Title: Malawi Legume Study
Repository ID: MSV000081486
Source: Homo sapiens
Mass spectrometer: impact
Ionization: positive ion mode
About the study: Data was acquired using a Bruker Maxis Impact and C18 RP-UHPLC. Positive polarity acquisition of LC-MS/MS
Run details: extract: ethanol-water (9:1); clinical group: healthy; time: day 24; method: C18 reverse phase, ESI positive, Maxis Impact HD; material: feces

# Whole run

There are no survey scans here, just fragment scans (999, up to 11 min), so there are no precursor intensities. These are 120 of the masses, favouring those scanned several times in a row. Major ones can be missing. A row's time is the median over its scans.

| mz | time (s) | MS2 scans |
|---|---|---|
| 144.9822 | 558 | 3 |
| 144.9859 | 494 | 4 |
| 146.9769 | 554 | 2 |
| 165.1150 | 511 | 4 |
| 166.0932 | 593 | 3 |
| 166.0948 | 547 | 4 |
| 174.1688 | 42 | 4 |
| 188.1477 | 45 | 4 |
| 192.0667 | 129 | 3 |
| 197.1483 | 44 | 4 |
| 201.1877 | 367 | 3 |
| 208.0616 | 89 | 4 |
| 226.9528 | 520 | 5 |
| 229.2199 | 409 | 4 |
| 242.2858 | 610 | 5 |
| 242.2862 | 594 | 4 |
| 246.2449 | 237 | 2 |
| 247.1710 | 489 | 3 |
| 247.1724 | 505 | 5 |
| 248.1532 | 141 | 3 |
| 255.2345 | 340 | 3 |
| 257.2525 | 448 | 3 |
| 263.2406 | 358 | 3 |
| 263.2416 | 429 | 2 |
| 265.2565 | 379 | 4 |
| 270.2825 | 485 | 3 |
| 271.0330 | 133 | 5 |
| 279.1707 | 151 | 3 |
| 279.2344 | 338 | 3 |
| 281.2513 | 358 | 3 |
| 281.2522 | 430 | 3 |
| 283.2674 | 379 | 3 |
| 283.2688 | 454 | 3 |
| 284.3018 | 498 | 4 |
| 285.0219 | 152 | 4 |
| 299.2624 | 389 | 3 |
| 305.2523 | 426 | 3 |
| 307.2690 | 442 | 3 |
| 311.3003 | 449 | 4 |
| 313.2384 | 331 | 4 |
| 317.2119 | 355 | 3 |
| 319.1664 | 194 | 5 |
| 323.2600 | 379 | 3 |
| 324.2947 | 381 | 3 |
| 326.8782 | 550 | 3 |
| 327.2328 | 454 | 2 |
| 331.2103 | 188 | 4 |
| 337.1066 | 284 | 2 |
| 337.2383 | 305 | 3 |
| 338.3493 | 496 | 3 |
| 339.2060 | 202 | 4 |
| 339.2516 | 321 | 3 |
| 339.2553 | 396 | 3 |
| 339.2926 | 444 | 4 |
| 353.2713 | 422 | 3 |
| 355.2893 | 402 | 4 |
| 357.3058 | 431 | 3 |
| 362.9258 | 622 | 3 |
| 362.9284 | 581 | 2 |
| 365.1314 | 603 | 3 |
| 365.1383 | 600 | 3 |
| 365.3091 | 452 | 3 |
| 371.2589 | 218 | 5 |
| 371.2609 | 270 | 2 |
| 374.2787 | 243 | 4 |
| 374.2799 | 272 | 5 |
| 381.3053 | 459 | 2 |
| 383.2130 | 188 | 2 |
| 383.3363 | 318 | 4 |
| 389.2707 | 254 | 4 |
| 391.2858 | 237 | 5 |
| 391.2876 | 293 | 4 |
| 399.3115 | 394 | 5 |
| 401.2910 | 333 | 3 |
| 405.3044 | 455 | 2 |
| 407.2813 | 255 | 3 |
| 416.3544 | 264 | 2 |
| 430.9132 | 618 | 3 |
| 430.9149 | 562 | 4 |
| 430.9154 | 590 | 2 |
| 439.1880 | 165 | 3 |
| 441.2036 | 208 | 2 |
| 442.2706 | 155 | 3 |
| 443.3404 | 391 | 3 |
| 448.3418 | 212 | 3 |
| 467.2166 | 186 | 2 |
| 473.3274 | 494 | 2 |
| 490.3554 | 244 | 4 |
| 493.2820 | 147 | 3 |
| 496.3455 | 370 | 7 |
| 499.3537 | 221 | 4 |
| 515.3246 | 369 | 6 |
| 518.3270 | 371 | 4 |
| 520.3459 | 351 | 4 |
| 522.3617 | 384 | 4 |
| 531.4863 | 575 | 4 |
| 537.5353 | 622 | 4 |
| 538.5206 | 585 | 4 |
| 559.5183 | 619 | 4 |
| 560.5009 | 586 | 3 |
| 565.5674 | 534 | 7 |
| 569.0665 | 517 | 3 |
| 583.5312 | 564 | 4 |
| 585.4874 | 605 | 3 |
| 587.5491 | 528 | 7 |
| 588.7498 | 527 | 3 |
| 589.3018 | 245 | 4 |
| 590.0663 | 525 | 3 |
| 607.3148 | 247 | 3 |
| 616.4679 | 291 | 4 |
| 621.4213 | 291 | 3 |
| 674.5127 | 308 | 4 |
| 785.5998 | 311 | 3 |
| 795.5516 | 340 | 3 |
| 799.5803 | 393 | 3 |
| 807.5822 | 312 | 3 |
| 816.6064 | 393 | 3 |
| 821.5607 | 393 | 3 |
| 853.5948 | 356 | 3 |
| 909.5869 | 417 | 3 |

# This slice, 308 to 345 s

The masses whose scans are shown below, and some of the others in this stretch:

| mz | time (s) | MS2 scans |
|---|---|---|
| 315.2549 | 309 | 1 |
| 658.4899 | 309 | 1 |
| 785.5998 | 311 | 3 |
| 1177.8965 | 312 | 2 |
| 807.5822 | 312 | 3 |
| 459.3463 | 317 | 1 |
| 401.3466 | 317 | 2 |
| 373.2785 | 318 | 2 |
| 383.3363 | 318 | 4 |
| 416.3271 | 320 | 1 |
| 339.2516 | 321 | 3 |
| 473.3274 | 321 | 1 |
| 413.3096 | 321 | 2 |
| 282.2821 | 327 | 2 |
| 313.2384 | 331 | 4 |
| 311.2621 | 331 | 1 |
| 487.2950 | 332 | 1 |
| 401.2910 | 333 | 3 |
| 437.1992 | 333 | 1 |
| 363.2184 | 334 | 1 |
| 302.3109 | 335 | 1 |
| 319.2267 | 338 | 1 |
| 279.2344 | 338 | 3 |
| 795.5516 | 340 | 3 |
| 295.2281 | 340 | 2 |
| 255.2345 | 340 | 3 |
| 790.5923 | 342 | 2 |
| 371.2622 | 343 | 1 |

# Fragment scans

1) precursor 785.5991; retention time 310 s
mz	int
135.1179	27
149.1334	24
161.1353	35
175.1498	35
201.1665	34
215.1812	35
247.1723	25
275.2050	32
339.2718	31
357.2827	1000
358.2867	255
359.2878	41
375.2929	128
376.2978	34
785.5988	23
Composition C48H81O8+; not identified further. A better scan would help confirm this. Much of the strong signal is not assigned to this ion.

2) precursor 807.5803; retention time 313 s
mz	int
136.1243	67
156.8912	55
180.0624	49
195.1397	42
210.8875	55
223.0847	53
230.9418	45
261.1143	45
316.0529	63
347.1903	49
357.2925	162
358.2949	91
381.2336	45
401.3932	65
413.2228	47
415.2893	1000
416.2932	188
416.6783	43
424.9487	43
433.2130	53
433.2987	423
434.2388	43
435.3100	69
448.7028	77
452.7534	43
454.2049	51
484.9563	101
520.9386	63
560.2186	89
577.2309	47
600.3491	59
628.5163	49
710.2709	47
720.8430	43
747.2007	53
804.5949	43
Composition C48H80NaO8+; not identified further. A better scan would help confirm this. Much of the strong signal is not assigned to this ion.

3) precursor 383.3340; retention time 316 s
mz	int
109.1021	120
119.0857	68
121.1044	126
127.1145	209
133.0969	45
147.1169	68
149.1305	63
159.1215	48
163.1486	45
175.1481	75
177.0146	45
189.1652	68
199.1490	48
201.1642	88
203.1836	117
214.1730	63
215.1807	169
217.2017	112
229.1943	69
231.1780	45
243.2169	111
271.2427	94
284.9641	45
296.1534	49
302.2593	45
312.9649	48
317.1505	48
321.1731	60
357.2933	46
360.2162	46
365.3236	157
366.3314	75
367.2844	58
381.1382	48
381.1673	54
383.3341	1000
Best ion formula, uncertain: C27H43O+.

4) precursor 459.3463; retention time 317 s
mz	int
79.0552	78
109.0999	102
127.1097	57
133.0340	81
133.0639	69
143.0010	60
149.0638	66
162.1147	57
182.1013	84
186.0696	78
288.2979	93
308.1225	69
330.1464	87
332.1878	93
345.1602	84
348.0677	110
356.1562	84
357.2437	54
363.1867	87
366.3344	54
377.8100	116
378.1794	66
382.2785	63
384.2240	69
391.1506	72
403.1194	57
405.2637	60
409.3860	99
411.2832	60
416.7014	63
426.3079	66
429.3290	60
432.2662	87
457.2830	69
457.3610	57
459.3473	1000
Best ion formula, uncertain: C29H47O4+. A better scan would help confirm this.

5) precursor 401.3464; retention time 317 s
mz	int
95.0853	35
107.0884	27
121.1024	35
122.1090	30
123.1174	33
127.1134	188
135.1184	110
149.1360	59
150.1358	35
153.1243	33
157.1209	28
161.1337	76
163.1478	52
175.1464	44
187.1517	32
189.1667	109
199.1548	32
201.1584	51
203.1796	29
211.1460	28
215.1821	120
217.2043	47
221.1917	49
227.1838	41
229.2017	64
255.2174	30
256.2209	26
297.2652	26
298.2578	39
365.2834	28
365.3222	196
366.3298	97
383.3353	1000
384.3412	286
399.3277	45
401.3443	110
Mass differences fit H2O to 383.3353. Fragments with one fitting formula: 161.1337 C12H17+.

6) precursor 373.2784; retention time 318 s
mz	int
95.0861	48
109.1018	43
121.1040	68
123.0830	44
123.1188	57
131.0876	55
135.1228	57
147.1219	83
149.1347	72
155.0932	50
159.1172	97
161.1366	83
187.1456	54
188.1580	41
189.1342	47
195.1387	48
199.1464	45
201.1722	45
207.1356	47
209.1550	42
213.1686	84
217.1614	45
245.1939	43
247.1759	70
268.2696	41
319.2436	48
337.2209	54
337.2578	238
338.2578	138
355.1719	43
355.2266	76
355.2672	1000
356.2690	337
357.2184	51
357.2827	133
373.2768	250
Mass differences fit H2O to 355.2672, 2 H2O to 337.2578. Fragments with one fitting formula: 159.1172 C12H15+.

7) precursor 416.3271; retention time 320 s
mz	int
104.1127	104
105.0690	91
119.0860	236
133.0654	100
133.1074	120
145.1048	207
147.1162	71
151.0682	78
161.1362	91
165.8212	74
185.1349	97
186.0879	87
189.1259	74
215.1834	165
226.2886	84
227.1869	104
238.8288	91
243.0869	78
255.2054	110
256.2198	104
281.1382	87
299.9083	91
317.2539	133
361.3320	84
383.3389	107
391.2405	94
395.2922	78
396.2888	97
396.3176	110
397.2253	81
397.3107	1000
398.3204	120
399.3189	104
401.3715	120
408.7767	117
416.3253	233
Ranked ion formulas (unconfirmed): C25H42N3O2+ 0.33. Fragments with one fitting formula: 119.0860 C9H11+.

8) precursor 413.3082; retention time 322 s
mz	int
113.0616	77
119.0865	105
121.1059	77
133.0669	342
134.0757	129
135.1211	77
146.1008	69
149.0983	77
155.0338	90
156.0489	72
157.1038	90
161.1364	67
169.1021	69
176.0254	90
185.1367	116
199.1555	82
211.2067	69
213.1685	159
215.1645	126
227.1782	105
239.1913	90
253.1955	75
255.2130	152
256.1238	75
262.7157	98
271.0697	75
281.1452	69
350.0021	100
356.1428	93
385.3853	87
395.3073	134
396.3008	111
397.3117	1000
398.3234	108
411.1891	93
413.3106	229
Best ion formula, uncertain: C27H41O3+. A better scan would help confirm this.

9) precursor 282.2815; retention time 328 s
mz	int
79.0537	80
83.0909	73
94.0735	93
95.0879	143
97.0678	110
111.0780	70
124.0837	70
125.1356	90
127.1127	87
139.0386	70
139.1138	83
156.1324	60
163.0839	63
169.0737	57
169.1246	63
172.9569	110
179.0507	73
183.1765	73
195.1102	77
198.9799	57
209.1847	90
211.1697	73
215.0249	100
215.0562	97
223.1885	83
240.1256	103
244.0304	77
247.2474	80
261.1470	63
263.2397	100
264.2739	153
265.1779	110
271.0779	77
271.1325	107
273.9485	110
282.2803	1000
Best ion formula, uncertain: C18H36NO+. A better scan would help confirm this.

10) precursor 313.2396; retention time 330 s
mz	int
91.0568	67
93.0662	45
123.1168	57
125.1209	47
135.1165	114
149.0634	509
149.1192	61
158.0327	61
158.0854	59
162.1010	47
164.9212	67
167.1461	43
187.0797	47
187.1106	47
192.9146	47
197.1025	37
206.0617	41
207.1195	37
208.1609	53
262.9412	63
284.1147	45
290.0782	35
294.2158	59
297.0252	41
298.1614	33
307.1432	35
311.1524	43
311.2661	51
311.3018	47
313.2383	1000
Best ion formula, uncertain: C18H33O4+. A better scan would help confirm this.

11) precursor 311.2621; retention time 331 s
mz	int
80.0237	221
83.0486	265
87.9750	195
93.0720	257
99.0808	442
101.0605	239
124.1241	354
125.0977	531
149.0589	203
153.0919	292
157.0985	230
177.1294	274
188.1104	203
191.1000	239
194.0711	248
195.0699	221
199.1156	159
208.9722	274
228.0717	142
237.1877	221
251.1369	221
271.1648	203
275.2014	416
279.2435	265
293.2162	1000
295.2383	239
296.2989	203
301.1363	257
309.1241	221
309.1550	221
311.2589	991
Fragments with one fitting formula: 101.0605 C5H9O2+, 80.0237 C3H2N3+.

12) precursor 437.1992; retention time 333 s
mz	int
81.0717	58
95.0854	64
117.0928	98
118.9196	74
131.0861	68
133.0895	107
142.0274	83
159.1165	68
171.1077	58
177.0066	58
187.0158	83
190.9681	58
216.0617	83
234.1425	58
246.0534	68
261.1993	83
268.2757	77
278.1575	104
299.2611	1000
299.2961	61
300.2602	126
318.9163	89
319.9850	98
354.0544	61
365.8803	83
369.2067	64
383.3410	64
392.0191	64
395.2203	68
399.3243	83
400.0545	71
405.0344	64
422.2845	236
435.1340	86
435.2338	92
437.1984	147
Fragments with one fitting formula: 159.1165 C12H15+, 131.0861 C10H11+, 95.0854 C7H11+.

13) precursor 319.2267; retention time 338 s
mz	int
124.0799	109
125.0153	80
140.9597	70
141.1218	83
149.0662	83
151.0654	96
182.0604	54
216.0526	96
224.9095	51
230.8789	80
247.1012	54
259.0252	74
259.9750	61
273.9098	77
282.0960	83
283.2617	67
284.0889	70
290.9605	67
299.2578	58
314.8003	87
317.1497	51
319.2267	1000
Best ion formula, uncertain: C20H31O3+. A better scan would help confirm this.

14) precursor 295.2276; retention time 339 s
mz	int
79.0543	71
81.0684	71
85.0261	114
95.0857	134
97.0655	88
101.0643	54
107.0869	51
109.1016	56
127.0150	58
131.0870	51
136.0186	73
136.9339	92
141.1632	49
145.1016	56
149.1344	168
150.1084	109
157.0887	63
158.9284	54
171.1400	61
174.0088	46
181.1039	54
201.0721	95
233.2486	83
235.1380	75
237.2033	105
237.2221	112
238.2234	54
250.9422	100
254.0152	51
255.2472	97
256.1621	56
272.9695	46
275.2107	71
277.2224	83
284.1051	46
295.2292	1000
Best ion formula, uncertain: C18H31O3+.

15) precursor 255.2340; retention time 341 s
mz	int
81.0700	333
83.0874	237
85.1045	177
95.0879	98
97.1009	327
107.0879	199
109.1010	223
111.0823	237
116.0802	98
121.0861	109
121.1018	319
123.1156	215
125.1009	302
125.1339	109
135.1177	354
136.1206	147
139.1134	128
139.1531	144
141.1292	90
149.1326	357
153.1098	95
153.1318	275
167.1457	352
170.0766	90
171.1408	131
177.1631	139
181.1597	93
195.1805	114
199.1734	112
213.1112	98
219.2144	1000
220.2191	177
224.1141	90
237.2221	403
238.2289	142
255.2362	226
Composition C16H31O2+; not identified further. A better scan would help confirm this.

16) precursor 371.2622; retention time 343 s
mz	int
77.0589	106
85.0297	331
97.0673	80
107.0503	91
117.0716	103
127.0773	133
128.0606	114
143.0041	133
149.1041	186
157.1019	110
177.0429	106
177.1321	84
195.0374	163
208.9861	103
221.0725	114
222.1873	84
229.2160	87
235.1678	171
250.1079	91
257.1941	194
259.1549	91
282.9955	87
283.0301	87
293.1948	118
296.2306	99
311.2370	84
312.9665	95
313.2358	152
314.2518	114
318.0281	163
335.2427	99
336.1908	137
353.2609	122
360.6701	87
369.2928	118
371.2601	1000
Mass differences fit 2 H2O to 335.2427, C2H5NO2 to 296.2306. Fragments with one fitting formula: 157.1019 C12H13+, 107.0503 C7H7O+, 85.0297 C4H5O2+, 77.0589 C3H9O2+.

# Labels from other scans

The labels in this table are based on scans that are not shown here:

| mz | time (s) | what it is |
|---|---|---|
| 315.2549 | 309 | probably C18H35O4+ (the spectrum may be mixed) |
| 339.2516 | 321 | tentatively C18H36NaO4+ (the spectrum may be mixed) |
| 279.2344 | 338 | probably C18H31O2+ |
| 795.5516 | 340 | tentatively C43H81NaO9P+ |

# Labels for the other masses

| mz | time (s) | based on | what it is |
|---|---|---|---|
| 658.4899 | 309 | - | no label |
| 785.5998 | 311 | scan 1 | probably C48H81O8+ (the spectrum may be mixed) |
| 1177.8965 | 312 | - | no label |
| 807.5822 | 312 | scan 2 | probably C48H80NaO8+ (the spectrum may be mixed) |
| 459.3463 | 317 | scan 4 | tentatively C29H47O4+ |
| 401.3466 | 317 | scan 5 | no label |
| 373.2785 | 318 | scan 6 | no label |
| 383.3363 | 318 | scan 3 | tentatively C27H43O+ |
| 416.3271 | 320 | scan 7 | no label |
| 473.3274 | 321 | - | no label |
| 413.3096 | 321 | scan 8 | tentatively C27H41O3+ |
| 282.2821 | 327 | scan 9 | tentatively C18H36NO+ |
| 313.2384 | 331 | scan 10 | tentatively C18H33O4+ |
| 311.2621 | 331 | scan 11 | no label |
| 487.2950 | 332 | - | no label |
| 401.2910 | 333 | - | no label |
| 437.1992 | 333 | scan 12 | no label |
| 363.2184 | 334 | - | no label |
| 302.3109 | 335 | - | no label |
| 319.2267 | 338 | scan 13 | tentatively C20H31O3+ |
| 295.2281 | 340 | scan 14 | tentatively C18H31O3+ |
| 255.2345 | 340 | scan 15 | probably C16H31O2+ |
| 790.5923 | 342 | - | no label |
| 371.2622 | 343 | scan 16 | no label |